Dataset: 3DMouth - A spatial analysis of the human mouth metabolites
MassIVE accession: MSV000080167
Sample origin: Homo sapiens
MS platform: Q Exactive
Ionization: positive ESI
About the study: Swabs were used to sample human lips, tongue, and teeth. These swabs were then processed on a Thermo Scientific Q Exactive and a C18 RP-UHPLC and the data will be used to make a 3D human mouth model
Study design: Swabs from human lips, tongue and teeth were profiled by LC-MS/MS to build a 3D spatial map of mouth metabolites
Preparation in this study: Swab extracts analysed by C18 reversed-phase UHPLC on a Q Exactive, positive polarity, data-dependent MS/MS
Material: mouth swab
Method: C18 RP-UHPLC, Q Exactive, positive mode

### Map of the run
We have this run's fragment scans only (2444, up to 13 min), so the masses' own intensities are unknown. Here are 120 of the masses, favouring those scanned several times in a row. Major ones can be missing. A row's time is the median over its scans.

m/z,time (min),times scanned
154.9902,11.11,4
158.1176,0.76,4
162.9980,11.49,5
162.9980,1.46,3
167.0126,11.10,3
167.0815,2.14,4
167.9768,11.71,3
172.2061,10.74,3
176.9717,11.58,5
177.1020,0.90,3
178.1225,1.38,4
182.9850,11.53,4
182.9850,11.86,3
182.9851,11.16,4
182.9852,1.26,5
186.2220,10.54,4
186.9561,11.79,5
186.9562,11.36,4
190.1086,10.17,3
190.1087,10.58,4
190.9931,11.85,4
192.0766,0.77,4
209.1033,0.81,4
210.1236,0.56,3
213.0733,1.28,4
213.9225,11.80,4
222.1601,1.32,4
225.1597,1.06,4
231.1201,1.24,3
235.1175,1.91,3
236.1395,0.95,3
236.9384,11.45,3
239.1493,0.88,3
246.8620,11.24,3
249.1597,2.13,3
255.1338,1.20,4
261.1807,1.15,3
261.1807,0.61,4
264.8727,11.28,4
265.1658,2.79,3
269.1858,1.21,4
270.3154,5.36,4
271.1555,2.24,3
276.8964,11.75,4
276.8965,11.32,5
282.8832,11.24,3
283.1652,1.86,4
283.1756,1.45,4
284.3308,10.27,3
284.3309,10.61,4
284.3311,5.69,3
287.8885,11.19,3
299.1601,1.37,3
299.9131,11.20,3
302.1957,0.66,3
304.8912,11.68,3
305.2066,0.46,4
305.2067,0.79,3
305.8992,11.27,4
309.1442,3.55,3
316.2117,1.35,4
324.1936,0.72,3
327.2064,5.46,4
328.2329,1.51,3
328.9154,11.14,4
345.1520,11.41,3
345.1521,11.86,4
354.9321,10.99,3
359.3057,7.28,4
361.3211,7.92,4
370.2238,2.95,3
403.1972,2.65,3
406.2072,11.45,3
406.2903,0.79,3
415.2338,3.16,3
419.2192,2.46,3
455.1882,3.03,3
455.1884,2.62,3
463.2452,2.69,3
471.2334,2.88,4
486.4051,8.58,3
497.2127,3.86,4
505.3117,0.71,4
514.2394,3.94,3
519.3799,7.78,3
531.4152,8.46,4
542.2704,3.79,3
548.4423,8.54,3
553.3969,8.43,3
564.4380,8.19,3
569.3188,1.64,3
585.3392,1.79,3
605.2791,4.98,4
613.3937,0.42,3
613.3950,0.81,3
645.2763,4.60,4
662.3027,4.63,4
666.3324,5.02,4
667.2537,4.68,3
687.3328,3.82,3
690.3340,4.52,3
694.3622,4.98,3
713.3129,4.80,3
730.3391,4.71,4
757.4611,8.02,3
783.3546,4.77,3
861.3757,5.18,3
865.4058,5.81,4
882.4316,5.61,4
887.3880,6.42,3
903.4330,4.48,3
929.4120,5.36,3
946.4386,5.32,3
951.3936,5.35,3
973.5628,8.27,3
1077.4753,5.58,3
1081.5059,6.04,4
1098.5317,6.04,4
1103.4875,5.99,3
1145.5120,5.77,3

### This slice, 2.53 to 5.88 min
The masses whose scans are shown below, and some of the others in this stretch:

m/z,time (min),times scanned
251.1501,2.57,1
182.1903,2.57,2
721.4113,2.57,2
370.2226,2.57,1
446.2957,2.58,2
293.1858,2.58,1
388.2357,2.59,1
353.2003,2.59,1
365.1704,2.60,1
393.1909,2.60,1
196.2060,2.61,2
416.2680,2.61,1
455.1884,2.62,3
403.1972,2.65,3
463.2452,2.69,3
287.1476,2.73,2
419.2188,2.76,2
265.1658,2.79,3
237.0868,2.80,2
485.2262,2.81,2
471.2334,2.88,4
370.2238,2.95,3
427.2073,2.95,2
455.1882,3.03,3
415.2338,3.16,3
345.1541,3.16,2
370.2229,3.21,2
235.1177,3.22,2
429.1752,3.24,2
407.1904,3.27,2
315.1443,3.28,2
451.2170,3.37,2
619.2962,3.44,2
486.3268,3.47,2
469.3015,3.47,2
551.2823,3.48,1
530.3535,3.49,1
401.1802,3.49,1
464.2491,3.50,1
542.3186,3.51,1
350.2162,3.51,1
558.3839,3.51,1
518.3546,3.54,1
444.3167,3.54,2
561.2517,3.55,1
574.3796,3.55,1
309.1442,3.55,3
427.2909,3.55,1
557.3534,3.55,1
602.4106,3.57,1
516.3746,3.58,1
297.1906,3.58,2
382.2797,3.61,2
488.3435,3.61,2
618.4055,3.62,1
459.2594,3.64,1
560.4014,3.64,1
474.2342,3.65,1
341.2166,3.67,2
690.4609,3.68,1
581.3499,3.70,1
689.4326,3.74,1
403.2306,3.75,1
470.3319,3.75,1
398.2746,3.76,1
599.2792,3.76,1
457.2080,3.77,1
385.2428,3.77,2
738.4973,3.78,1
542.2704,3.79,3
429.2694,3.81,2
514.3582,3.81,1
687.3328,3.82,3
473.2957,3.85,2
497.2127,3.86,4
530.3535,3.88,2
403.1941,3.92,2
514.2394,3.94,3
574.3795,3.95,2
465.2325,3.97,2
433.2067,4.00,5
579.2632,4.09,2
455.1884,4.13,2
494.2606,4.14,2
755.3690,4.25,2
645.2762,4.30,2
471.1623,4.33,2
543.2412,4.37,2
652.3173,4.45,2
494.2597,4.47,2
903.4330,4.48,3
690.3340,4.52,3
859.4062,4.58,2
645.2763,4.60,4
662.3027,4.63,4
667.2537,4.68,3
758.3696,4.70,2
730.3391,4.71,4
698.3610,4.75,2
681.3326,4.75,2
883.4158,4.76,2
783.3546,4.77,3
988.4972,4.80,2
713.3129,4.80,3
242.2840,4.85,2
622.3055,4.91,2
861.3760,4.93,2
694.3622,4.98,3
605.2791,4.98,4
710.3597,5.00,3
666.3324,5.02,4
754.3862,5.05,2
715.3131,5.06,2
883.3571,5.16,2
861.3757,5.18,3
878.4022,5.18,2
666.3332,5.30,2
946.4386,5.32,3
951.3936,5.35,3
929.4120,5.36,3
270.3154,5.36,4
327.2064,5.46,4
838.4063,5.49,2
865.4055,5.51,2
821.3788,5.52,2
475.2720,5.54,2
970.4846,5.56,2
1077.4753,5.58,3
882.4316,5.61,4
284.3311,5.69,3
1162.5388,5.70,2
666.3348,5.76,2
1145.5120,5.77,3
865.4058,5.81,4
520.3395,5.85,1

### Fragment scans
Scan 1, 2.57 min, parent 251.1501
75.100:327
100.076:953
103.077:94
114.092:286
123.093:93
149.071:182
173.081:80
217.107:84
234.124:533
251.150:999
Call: Likely formula C12H18N4O2 ([M+H]+, ion C12H19N4O2+).
Annotated peaks: 251.150: C12H19N4O2+ precursor; 234.124: C12H16N3O2+; 217.107: C11H13N4O+; 149.071: C8H9N2O+; 123.093: C7H11N2+; 114.092: C6H12NO+; 103.077: C5H11O2+; 100.076: C5H10NO+

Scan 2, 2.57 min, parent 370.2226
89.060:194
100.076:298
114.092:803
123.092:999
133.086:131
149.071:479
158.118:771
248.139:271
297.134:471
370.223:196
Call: Ion formula probably C19H32NO6+. This spectrum alone may not be enough to confirm it.
Annotated peaks: 370.223: C19H32NO6+ precursor; 297.134: C15H21O6+; 158.118: C8H16NO2+; 133.086: C6H13O3+; 89.060: C4H9O2+

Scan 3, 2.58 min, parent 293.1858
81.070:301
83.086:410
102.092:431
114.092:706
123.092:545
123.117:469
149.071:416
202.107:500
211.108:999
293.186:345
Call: Ion formula probably C16H25N2O3+. Another ion of the same compound would help confirm this.
Annotated peaks: 293.186: C16H25N2O3+ precursor; 211.108: C10H15N2O3+; 149.071: C8H9N2O+; 123.117: C9H15+; 123.092: C7H11N2+; 114.092: C6H12NO+; 102.092: C5H12NO+; 83.086: C6H11+; 81.070: C6H9+

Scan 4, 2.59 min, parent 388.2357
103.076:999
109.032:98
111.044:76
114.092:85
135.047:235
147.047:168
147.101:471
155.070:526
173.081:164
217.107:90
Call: Ion formula probably C20H30N5O3+. Another ion of the same compound would help confirm this.
Annotated peaks: 147.101: C7H15O3+; 114.092: C6H12NO+; 111.044: C6H7O2+; 103.076: C5H11O2+

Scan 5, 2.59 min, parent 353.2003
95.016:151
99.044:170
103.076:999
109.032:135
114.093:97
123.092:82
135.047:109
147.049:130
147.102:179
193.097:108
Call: Fragments with one fitting formula: 114.093 C6H12NO+.

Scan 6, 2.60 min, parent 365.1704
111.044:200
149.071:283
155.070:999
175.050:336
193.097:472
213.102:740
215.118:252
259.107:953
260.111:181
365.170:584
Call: Likely formula C18H24N2O6 ([M+H]+, ion C18H25N2O6+).
Annotated peaks: 365.170: C18H25N2O6+ precursor; 259.107: C14H15N2O3+; 215.118: C13H15N2O+; 213.102: C13H13N2O+; 193.097: C10H13N2O2+; 175.050: C9H7N2O2+; 149.071: C8H9N2O+; 111.044: C6H7O2+

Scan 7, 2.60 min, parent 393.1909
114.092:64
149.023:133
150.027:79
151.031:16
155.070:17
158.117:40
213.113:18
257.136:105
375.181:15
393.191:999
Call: Precursor loses H2O to 375.181.

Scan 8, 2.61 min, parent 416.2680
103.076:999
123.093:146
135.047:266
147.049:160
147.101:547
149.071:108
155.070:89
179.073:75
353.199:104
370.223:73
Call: Fragments with one fitting formula: 123.093 C7H11N2+.

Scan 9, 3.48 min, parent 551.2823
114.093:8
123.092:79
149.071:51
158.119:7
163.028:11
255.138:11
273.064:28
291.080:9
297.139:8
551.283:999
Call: Composition C24H48KO11+; not identified further. Another ion of the same compound would help confirm this.

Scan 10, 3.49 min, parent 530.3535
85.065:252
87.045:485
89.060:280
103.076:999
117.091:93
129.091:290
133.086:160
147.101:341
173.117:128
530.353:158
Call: Tentatively C=CCOCCOCCOCCOCCOCCOCCOCCOCCOCCOCCOC (C24H48O11, [M+NH4]+).
Annotated peaks: 530.353: C24H52NO11+ precursor; 173.117: C9H17O3+; 147.101: C7H15O3+; 133.086: C6H13O3+; 129.091: C7H13O2+; 117.091: C6H13O2+; 103.076: C5H11O2+; 89.060: C4H9O2+; 87.045: C4H7O2+; 85.065: C5H9O+
Ranked candidates for C24H48O11 [M+NH4]+: C=CCOCCOCCOCCOCCOCCOCCOCCOCCOCCOCCOC (0.53); C=COCCCOCCOCCOCCOCCOCCOCCOCCOCCOCCOC (0.03); not listed (0.44)

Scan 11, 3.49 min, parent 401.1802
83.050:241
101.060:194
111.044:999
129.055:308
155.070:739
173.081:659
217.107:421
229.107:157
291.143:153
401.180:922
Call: Probably not a sample metabolite as such: magnesium adduct ion, MgC13H33N2O8S+.

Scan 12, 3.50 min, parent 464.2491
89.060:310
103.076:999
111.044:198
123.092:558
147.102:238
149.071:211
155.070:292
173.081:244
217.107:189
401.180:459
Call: Fragments with one fitting formula: 89.060 C4H9O2+. Possible markers: 89.060 (polyethylene glycol unit).

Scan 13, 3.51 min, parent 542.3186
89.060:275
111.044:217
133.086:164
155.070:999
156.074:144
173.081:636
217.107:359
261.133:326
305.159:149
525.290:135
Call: Likely formula C24H44O12 ([M+NH4]+, ion C24H48NO12+).
Annotated peaks: 525.290: C24H45O12+; 305.159: C14H25O7+; 261.133: C12H21O6+; 217.107: C10H17O5+; 133.086: C6H13O3+; 111.044: C6H7O2+; 89.060: C4H9O2+

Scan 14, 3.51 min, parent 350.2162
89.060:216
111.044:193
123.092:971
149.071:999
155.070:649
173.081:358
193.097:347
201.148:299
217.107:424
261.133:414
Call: Fragments with one fitting formula: 89.060 C4H9O2+. Possible markers: 89.060 (polyethylene glycol unit).

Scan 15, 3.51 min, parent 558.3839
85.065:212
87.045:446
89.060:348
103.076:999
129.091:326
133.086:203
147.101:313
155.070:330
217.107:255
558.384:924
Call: Likely formula C26H52O11 ([M+NH4]+, ion C26H56NO11+). This scan alone may not settle the call.
Annotated peaks: 558.384: C26H56NO11+ precursor; 217.107: C10H17O5+; 147.101: C7H15O3+; 133.086: C6H13O3+; 129.091: C7H13O2+; 103.076: C5H11O2+; 89.060: C4H9O2+; 87.045: C4H7O2+; 85.065: C5H9O+
Ranked candidates: COCCOCCOCCOCCOCCOCCOCCOCCOCCCCC(=O)OC(C)(C)C as [M+NH4]+ (in silico) (0.06); CCCNCCOCCOCCOCCOCCOCCOCCOCCOCCOCCOCCOC as [M+H]+ (0.05); not listed (0.89)

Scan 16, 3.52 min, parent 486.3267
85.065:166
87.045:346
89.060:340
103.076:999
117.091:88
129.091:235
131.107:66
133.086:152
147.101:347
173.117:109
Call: Tentatively C=CCOCCOCCOCCOCCOCCOCCOCCOCCOCCOC (C22H44O10, [M+NH4]+). Likely class: Organooxygen compounds.
Annotated peaks: 173.117: C9H17O3+; 147.101: C7H15O3+; 133.086: C6H13O3+; 131.107: C7H15O2+; 129.091: C7H13O2+; 117.091: C6H13O2+; 103.076: C5H11O2+; 89.060: C4H9O2+; 87.045: C4H7O2+; 85.065: C5H9O+
Ranked candidates for C22H44O10 [M+NH4]+: C=CCOCCOCCOCCOCCOCCOCCOCCOCCOCCOC (0.61); not listed (0.39)

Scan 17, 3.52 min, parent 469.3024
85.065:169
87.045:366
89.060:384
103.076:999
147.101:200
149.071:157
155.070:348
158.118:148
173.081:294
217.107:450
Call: Appears at about the same time as scan 16, and together they fit one molecule, C22H44O10, as [M+NH4]+ there and [M+H]+ here. The ion is then C22H45O10+.
Annotated peaks: 217.107: C10H17O5+; 147.101: C7H15O3+; 103.076: C5H11O2+; 89.060: C4H9O2+; 87.045: C4H7O2+; 85.065: C5H9O+

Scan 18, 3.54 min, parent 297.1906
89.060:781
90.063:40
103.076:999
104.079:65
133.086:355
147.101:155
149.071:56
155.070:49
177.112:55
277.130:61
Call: Likely formula C13H28O7 ([M+H]+, ion C13H29O7+). Likely class: Organooxygen compounds.
Annotated peaks: 177.112: C8H17O4+; 147.101: C7H15O3+; 133.086: C6H13O3+; 103.076: C5H11O2+; 89.060: C4H9O2+
Ranked candidates for C13H28O7 [M+H]+: hexaethylene glycol monomethyl ether, COCCOCCOCCOCCOCCOCCO (0.56); not listed (0.44)

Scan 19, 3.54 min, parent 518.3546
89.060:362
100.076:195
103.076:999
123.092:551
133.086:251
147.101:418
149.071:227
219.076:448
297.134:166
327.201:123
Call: Composition C23H52NO11+; not identified further. Likely class: Organooxygen compounds.
Annotated peaks: 327.201: C14H31O8+; 147.101: C7H15O3+; 133.086: C6H13O3+; 103.076: C5H11O2+; 89.060: C4H9O2+

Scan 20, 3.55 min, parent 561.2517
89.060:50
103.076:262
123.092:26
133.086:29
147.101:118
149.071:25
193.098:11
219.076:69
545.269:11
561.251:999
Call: Likely formula C24H42O13 ([M+Na]+, ion C24H42NaO13+). Likely class: Carboxylic acids and derivatives. Another ion of the same compound would help confirm this.
Annotated peaks: 561.251: C24H42NaO13+ precursor; 147.101: C7H15O3+; 133.086: C6H13O3+; 103.076: C5H11O2+; 89.060: C4H9O2+

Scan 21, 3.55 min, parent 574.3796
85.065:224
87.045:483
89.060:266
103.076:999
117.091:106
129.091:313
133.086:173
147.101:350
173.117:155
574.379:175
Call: Likely formula C26H52O12 ([M+NH4]+, ion C26H56NO12+). Likely class: Organooxygen compounds.
Annotated peaks: 574.379: C26H56NO12+ precursor; 173.117: C9H17O3+; 147.101: C7H15O3+; 133.086: C6H13O3+; 129.091: C7H13O2+; 117.091: C6H13O2+; 103.076: C5H11O2+; 89.060: C4H9O2+; 87.045: C4H7O2+; 85.065: C5H9O+
Ranked candidates for C26H52O12 [M+NH4]+: C=CCOCCOCCOCCOCCOCCOCCOCCOCCOCCOCCOCCOC (0.50); COCCOCCOCCOCCOCCOCCOCCOCCOCCOCCOC1CCCCO1 (0.06); COCCOCCOCCOCCOCCOCCOCCOCCOCCOCCC(=O)OC(C)(C)C (0.05); not listed (0.39)

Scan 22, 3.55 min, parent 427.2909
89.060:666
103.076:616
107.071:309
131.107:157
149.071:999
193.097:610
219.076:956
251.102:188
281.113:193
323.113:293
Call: Ion formula probably C20H43O9+. Much of the strong signal is not assigned to this ion.

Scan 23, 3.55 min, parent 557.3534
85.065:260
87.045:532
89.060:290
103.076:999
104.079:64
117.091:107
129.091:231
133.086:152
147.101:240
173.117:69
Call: Appears at about the same time as scan 21, and together they fit one molecule, C26H52O12, as [M+NH4]+ there and [M+H]+ here. Tentatively C=CCOCCOCCOCCOCCOCCOCCOCCOCCOCCOCCOCCOC (C26H52O12, [M+H]+). Likely class: Organooxygen compounds.
Annotated peaks: 173.117: C9H17O3+; 147.101: C7H15O3+; 133.086: C6H13O3+; 129.091: C7H13O2+; 117.091: C6H13O2+; 103.076: C5H11O2+; 89.060: C4H9O2+; 87.045: C4H7O2+; 85.065: C5H9O+
Ranked candidates for C26H52O12 [M+H]+: C=CCOCCOCCOCCOCCOCCOCCOCCOCCOCCOCCOCCOC (0.61); COCCOCCOCCOCCOCCOCCOCCOCCOCCOCCOC1CCCCO1 (0.06); C=COCCCOCCOCCOCCOCCOCCOCCOCCOCCOCCOCCOC (0.03); not listed (0.30)

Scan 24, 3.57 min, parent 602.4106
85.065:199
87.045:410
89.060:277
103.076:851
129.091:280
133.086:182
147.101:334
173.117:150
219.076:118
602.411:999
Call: Ion formula probably C28H60NO12+.
Annotated peaks: 602.411: C28H60NO12+ precursor; 173.117: C9H17O3+; 147.101: C7H15O3+; 133.086: C6H13O3+; 129.091: C7H13O2+; 103.076: C5H11O2+; 89.060: C4H9O2+; 87.045: C4H7O2+; 85.065: C5H9O+
Ranked candidates for C28H56O12 [M+NH4]+: C=CCOCCOCCOCCOCCOCCOCCOCCOCCOCCOCCOCCOC(C)C (0.11); not listed (0.89)

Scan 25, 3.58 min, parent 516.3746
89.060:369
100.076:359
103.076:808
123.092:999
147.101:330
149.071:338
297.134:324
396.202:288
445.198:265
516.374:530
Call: Composition C24H54NO10+; not identified further. Likely class: Organooxygen compounds.
Annotated peaks: 516.374: C24H54NO10+ precursor; 147.101: C7H15O3+; 103.076: C5H11O2+; 89.060: C4H9O2+

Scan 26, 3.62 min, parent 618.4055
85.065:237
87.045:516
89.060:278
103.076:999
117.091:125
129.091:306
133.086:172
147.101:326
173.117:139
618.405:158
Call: Tentatively C=CCOCCOCCOCCOCCOCCOCCOCCOCCOCCOCCOCCOCCOC (C28H56O13, [M+NH4]+). Likely class: Organooxygen compounds.
Annotated peaks: 618.405: C28H60NO13+ precursor; 173.117: C9H17O3+; 147.101: C7H15O3+; 133.086: C6H13O3+; 129.091: C7H13O2+; 117.091: C6H13O2+; 103.076: C5H11O2+; 89.060: C4H9O2+; 87.045: C4H7O2+; 85.065: C5H9O+
Ranked candidates for C28H56O13 [M+NH4]+: C=CCOCCOCCOCCOCCOCCOCCOCCOCCOCCOCCOCCOCCOC (0.58); COCCOCCOCCOCCOCCOCCOCCOCCOCCOCCOCCOC1CCCCO1 (0.05); C=COCCCOCCOCCOCCOCCOCCOCCOCCOCCOCCOCCOCCOC (0.03); not listed (0.34)

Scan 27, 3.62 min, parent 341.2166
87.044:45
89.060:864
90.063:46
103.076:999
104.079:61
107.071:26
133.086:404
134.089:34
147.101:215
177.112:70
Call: [M+H]+ of C15H32O8; a weak lead is COCCOCCOCCOCCOCCOCCOCCO or something close to it. Likely class: Organooxygen compounds.
Annotated peaks: 177.112: C8H17O4+; 147.101: C7H15O3+; 133.086: C6H13O3+; 103.076: C5H11O2+; 89.060: C4H9O2+; 87.044: C4H7O2+
Ranked candidates for C15H32O8 [M+H]+: COCCOCCOCCOCCOCCOCCOCCO (0.50); not listed (0.50)

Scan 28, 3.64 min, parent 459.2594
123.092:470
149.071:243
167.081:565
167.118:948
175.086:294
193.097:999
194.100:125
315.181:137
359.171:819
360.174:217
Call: Candidate ion formulas, none certain: C24H35N4O5+ 0.21.

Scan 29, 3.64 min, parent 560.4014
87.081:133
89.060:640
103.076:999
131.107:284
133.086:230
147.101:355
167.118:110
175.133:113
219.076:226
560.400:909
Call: Ion formula probably C26H58NO11+.
Annotated peaks: 560.400: C26H58NO11+ precursor; 175.133: C9H19O3+; 147.101: C7H15O3+; 133.086: C6H13O3+; 131.107: C7H15O2+; 103.076: C5H11O2+; 89.060: C4H9O2+; 87.081: C5H11O+

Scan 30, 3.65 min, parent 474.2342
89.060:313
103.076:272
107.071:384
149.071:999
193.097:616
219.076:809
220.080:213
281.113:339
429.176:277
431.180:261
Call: Composition C22H36NO10+; not identified further. Another ion of the same compound would help confirm this.
Annotated peaks: 429.176: C20H29O10+; 107.071: C4H11O3+; 103.076: C5H11O2+; 89.060: C4H9O2+

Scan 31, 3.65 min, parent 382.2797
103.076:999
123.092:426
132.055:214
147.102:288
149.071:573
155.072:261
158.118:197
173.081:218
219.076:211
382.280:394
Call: Ion formula probably C18H40NO7+. This scan alone may not settle the call.
Annotated peaks: 382.280: C18H40NO7+ precursor; 158.118: C8H16NO2+; 147.102: C7H15O3+; 103.076: C5H11O2+

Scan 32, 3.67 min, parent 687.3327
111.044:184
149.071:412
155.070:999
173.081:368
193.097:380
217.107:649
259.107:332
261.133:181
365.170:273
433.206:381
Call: Ion formula probably C32H51N2O14+.
Annotated peaks: 365.170: C18H25N2O6+; 261.133: C12H21O6+; 259.107: C14H15N2O3+; 217.107: C10H17O5+; 193.097: C10H13N2O2+; 149.071: C8H9N2O+; 111.044: C6H7O2+

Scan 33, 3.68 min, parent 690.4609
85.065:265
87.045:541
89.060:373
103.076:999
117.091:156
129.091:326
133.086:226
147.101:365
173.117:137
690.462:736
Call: Ion formula probably C32H68NO14+.
Annotated peaks: 690.462: C32H68NO14+ precursor; 173.117: C9H17O3+; 147.101: C7H15O3+; 133.086: C6H13O3+; 129.091: C7H13O2+; 117.091: C6H13O2+; 103.076: C5H11O2+; 89.060: C4H9O2+; 87.045: C4H7O2+; 85.065: C5H9O+

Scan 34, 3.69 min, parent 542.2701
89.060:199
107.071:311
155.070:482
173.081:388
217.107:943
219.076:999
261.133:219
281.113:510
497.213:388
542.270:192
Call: Precursor loses C2H7N to 497.213. Fragments with one fitting formula: 107.071 C4H11O3+, 89.060 C4H9O2+. Possible markers: 89.060 (polyethylene glycol unit).

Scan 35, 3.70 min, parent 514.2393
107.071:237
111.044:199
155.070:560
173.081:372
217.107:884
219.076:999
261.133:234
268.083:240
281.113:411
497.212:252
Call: Ion formula probably C23H36N3O10+.
Annotated peaks: 497.212: C23H33N2O10+; 281.113: C13H17N2O5+; 268.083: C12H14NO6+; 261.133: C12H21O6+; 219.076: C11H11N2O3+; 217.107: C10H17O5+; 111.044: C6H7O2+; 107.071: C4H11O3+

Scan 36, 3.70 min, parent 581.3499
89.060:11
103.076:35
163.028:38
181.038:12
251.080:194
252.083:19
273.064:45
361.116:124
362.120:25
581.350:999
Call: Composition C26H54NaO12+; not identified further. Another ion of the same compound would help confirm this.

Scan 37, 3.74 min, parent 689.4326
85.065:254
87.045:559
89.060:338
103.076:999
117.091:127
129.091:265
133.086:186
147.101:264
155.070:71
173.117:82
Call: Ion formula probably C32H65O15+.
Annotated peaks: 173.117: C9H17O3+; 147.101: C7H15O3+; 133.086: C6H13O3+; 129.091: C7H13O2+; 117.091: C6H13O2+; 103.076: C5H11O2+; 89.060: C4H9O2+; 87.045: C4H7O2+; 85.065: C5H9O+

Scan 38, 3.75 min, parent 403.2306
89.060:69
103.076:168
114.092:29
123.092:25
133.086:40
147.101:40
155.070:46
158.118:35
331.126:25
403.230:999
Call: Ion formula probably C18H36NaO8+.
Annotated peaks: 403.230: C18H36NaO8+ precursor; 147.101: C7H15O3+; 133.086: C6H13O3+; 103.076: C5H11O2+; 89.060: C4H9O2+

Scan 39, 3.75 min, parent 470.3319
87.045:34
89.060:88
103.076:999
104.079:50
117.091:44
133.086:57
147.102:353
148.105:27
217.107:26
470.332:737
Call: Ion formula probably C22H48NO9+. Another ion of the same compound would help confirm this.
Annotated peaks: 470.332: C22H48NO9+ precursor; 147.102: C7H15O3+; 133.086: C6H13O3+; 117.091: C6H13O2+; 103.076: C5H11O2+; 89.060: C4H9O2+

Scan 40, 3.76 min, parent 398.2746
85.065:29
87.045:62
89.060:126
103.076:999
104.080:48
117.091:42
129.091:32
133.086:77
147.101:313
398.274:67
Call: Tentatively C=CCOCCOCCOCCOCCOCCOCCOCCOC (C18H36O8, [M+NH4]+). Likely class: Organooxygen compounds.
Annotated peaks: 398.274: C18H40NO8+ precursor; 147.101: C7H15O3+; 133.086: C6H13O3+; 117.091: C6H13O2+; 103.076: C5H11O2+; 89.060: C4H9O2+; 87.045: C4H7O2+
Ranked candidates for C18H36O8 [M+NH4]+: C=CCOCCOCCOCCOCCOCCOCCOCCOC (0.68); not listed (0.32)

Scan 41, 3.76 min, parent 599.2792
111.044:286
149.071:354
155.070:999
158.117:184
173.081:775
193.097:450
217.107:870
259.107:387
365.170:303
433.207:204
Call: Candidate ion formulas, none certain: C28H43N2O12+ 0.19.

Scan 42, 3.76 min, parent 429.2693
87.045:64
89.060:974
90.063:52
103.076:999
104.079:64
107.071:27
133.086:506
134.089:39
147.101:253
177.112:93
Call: [M+H]+ of C19H40O10, probably nonaethylene glycol monomethyl ether, COCCOCCOCCOCCOCCOCCOCCOCCOCCO.
Annotated peaks: 177.112: C8H17O4+; 147.101: C7H15O3+; 133.086: C6H13O3+; 103.076: C5H11O2+; 89.060: C4H9O2+; 87.045: C4H7O2+
Ranked candidates for C19H40O10 [M+H]+: nonaethylene glycol monomethyl ether, COCCOCCOCCOCCOCCOCCOCCOCCOCCO (0.76); not listed (0.24)

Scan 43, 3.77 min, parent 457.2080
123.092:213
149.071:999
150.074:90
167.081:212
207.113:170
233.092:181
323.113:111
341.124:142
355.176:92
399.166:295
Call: Ion formula probably C20H34NaO10+. Another ion of the same compound would help confirm this. Much of the strong signal is not assigned to this ion.

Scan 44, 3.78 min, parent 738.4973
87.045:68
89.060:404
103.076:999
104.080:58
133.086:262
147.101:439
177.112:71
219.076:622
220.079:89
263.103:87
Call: Fragments with one fitting formula: 89.060 C4H9O2+, 87.045 C4H7O2+. Possible markers: 89.060 (polyethylene glycol unit).

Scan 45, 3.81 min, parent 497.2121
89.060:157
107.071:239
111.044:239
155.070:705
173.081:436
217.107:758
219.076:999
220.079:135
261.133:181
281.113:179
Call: Probably not a sample metabolite as such: magnesium adduct ion, MgC17H37N4O9S+.

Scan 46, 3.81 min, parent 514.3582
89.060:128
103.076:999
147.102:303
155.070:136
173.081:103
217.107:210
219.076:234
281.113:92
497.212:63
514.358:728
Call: Ion formula probably C24H52NO10+. Another ion of the same compound would help confirm this.
Annotated peaks: 514.358: C24H52NO10+ precursor; 217.107: C10H17O5+; 147.102: C7H15O3+; 103.076: C5H11O2+; 89.060: C4H9O2+

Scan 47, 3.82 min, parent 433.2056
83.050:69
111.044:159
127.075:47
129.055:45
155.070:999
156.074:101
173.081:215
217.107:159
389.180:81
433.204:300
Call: Tentatively 1,4,7,14,17,20-hexaoxacyclohexacosane-8,13,21,26-tetrone, O=C1CCCCC(=O)OCCOCCOC(=O)CCCCC(=O)OCCOCCO1 (C20H32O10, [M+H]+).
Annotated peaks: 433.204: C20H33O10+ precursor; 389.180: C18H29O9+; 217.107: C10H17O5+; 129.055: C6H9O3+; 127.075: C7H11O2+; 111.044: C6H7O2+; 83.050: C5H7O+
Ranked candidates for C20H32O10 [M+H]+: 1,4,7,14,17,20-hexaoxacyclohexacosane-8,13,21,26-tetrone, O=C1CCCCC(=O)OCCOCCOC(=O)CCCCC(=O)OCCOCCO1 (0.67); not listed (0.33)

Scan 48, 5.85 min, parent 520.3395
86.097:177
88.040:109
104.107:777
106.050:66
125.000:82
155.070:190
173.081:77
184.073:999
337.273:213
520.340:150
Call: Lipid: LPC 18:2 (C26H50NO7P, [M+H]+).
Annotated peaks: 520.340: C26H51NO7P+ precursor; 337.273: C21H37O3+; 184.073: C5H15NO4P+; 125.000: C2H6O4P+; 106.050: C3H8NO3+; 104.107: C5H14NO+; 88.040: C3H6NO2+; 86.097: C5H12N+

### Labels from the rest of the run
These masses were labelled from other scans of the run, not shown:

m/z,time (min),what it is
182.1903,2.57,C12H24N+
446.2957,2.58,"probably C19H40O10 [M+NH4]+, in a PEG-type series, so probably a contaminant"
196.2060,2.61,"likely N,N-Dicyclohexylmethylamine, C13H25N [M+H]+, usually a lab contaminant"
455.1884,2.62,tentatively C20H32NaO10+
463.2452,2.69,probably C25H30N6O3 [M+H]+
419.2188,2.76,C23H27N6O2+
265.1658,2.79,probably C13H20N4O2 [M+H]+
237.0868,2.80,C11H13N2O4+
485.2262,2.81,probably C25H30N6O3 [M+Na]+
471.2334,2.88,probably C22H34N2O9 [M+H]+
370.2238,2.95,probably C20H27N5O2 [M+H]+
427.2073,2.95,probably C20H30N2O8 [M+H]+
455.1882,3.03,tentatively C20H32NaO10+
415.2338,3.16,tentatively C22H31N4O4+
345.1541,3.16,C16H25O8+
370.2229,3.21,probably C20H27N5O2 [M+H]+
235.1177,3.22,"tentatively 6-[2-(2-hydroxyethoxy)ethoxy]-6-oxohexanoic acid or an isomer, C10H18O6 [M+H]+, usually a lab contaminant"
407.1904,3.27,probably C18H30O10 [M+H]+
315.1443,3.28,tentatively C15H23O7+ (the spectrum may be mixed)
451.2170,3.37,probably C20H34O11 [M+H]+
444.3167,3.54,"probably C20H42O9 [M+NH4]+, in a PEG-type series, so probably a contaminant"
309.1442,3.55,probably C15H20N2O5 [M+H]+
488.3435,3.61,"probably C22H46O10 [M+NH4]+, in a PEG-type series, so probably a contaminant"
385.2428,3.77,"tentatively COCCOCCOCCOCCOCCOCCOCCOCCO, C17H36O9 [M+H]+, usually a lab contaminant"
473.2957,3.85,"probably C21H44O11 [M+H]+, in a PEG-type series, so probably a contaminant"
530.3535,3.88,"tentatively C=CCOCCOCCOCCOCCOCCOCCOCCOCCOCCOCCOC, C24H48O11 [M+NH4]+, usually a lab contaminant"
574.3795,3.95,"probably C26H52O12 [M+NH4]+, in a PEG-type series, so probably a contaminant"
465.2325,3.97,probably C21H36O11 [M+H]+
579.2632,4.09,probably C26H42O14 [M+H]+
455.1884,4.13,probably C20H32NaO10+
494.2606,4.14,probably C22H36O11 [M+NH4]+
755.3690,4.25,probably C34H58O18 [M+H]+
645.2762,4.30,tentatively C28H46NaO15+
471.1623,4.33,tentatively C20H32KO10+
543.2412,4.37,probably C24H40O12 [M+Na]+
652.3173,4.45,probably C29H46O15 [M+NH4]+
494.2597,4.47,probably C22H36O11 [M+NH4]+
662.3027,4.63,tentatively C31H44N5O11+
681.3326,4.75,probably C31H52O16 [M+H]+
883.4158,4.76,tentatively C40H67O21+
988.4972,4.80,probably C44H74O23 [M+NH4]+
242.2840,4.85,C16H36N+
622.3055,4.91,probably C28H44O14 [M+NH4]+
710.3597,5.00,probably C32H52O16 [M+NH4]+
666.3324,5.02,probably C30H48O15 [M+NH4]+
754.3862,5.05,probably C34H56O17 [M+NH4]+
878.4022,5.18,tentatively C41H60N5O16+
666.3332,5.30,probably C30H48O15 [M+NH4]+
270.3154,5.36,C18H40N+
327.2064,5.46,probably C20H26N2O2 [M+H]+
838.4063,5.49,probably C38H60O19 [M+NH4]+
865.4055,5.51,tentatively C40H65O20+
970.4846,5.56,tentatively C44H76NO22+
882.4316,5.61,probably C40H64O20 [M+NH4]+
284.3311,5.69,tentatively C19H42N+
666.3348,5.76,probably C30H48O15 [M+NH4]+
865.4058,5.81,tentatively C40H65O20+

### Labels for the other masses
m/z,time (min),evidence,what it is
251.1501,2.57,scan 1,probably C12H18N4O2 [M+H]+
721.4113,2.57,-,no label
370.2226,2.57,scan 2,tentatively C19H32NO6+
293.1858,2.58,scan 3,tentatively C16H25N2O3+
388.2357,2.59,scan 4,tentatively C20H30N5O3+
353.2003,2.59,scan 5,no label
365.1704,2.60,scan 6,probably C18H24N2O6 [M+H]+
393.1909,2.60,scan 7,no label
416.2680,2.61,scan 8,no label
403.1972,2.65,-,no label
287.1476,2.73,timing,probably [M+Na]+ of the molecule that gives 265.1658 (C13H20N4O2)
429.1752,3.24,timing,probably [M+Na]+ of the molecule that gives 407.1904 (C18H30O10)
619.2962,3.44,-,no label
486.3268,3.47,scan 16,"tentatively C=CCOCCOCCOCCOCCOCCOCCOCCOCCOCCOC, C22H44O10 [M+NH4]+, usually a lab contaminant"
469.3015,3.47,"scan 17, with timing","probably [M+H]+ of the molecule that gives 486.3268 (tentatively C=CCOCCOCCOCCOCCOCCOCCOCCOCCOCCOC), usually a lab contaminant"
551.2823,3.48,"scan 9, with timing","probably [M+K]+ of the molecule that gives 530.3535 (tentatively C=CCOCCOCCOCCOCCOCCOCCOCCOCCOCCOCCOC), usually a lab contaminant"
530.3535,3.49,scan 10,"tentatively C=CCOCCOCCOCCOCCOCCOCCOCCOCCOCCOCCOC, C24H48O11 [M+NH4]+, usually a lab contaminant"
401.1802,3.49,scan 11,probably a magnesium adduct ion
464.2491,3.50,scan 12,no label
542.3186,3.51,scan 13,probably C24H44O12 [M+NH4]+
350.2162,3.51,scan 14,no label
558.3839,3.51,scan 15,"probably C26H52O11 [M+NH4]+, in a PEG-type series, so probably a contaminant"
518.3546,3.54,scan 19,C23H52NO11+
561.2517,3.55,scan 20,probably C24H42O13 [M+Na]+
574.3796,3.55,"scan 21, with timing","probably [M+NH4]+ of the molecule that gives 557.3534 (tentatively C=CCOCCOCCOCCOCCOCCOCCOCCOCCOCCOCCOCCOC), usually a lab contaminant"
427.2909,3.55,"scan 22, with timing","probably [M+H]+ of the molecule that gives 444.3167 (C20H42O9), in a PEG-type series, so probably a contaminant"
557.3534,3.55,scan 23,"tentatively C=CCOCCOCCOCCOCCOCCOCCOCCOCCOCCOCCOCCOC, C26H52O12 [M+H]+, usually a lab contaminant"
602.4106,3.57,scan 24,"tentatively C28H60NO12+, in a PEG-type series, so probably a contaminant"
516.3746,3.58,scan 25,C24H54NO10+
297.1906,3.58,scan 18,"probably C13H28O7 [M+H]+, in a PEG-type series, so probably a contaminant"
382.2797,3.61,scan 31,"tentatively C18H40NO7+, in a PEG-type series, so probably a contaminant"
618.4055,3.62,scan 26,"tentatively C=CCOCCOCCOCCOCCOCCOCCOCCOCCOCCOCCOCCOCCOC, C28H56O13 [M+NH4]+, usually a lab contaminant"
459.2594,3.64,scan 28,no label
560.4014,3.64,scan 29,tentatively C26H58NO11+
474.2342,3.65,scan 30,probably C22H36NO10+
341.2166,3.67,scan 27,"tentatively COCCOCCOCCOCCOCCOCCOCCO or an isomer, C15H32O8 [M+H]+, usually a lab contaminant"
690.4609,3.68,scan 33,"tentatively C32H68NO14+, in a PEG-type series, so probably a contaminant"
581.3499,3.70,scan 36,probably C26H54NaO12+
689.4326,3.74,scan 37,"tentatively C32H65O15+, in a PEG-type series, so probably a contaminant"
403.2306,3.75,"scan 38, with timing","probably [M+Na]+ of the molecule that gives 398.2746 (tentatively C=CCOCCOCCOCCOCCOCCOCCOCCOC), usually a lab contaminant"
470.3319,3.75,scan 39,"tentatively C22H48NO9+, in a PEG-type series, so probably a contaminant"
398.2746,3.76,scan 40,"tentatively C=CCOCCOCCOCCOCCOCCOCCOCCOC, C18H36O8 [M+NH4]+, usually a lab contaminant"
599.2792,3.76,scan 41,no label
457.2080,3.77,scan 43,tentatively C20H34NaO10+ (the spectrum may be mixed)
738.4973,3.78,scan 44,no label
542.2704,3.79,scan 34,no label
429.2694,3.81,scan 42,"likely nonaethylene glycol monomethyl ether, C19H40O10 [M+H]+, usually a lab contaminant"
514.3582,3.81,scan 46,"tentatively C24H52NO10+, in a PEG-type series, so probably a contaminant"
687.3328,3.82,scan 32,tentatively C32H51N2O14+
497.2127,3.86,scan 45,probably a magnesium adduct ion
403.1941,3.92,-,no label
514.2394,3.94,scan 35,tentatively C23H36N3O10+
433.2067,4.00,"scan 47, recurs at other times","tentatively 1,4,7,14,17,20-hexaoxacyclohexacosane-8,13,21,26-tetrone, C20H32O10 [M+H]+, usually a lab contaminant (perhaps background, or a peak's tail)"
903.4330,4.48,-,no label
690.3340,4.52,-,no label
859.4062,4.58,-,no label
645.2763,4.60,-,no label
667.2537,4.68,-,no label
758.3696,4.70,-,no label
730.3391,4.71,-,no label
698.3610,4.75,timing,probably [M+NH4]+ of the molecule that gives 681.3326 (C31H52O16)
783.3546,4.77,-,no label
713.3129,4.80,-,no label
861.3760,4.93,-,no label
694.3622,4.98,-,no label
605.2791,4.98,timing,probably [M+H]+ of the molecule that gives 622.3055 (C28H44O14)
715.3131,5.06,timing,probably [M+Na]+ of the molecule that gives 710.3597 (C32H52O16)
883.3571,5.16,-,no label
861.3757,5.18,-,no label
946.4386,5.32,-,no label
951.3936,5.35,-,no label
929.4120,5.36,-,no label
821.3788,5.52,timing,probably [M+H]+ of the molecule that gives 838.4063 (C38H60O19)
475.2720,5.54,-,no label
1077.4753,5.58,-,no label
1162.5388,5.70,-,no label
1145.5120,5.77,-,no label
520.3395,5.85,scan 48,"LPC 18:2, C26H50NO7P [M+H]+"

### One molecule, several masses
- At 2.79 min, 2 masses probably come from one molecule, C13H20N4O2: 265.1658 [M+H]+ and 287.1476 [M+Na]+.
- At 3.27 min, 2 masses probably come from one molecule, C18H30O10: 407.1904 [M+H]+ and 429.1752 [M+Na]+.
- At 3.47 min, 2 masses probably come from one molecule, tentatively C=CCOCCOCCOCCOCCOCCOCCOCCOCCOCCOC (C22H44O10), usually a lab contaminant: 486.3268 [M+NH4]+ and 469.3015 [M+H]+.
- At 3.49 min, 2 masses probably come from one molecule, tentatively C=CCOCCOCCOCCOCCOCCOCCOCCOCCOCCOCCOC (C24H48O11), usually a lab contaminant: 530.3535 [M+NH4]+ and 551.2823 [M+K]+.
- At 3.54 min, 2 masses probably come from one molecule, C20H42O9, in a PEG-type series, so probably a contaminant: 444.3167 [M+NH4]+ and 427.2909 [M+H]+.
- At 3.55 min, 2 masses probably come from one molecule, tentatively C=CCOCCOCCOCCOCCOCCOCCOCCOCCOCCOCCOCCOC (C26H52O12), usually a lab contaminant: 557.3534 [M+H]+ and 574.3796 [M+NH4]+.
- At 3.76 min, 2 masses probably come from one molecule, tentatively C=CCOCCOCCOCCOCCOCCOCCOCCOC (C18H36O8), usually a lab contaminant: 398.2746 [M+NH4]+ and 403.2306 [M+Na]+.
- At 4.75 min, 2 masses probably come from one molecule, C31H52O16: 681.3326 [M+H]+ and 698.3610 [M+NH4]+.
- At 4.91 min, 2 masses probably come from one molecule, C28H44O14: 622.3055 [M+NH4]+ and 605.2791 [M+H]+.
- At 5.00 min, 2 masses probably come from one molecule, C32H52O16: 710.3597 [M+NH4]+ and 715.3131 [M+Na]+.
- At 5.49 min, 2 masses probably come from one molecule, C38H60O19: 838.4063 [M+NH4]+ and 821.3788 [M+H]+.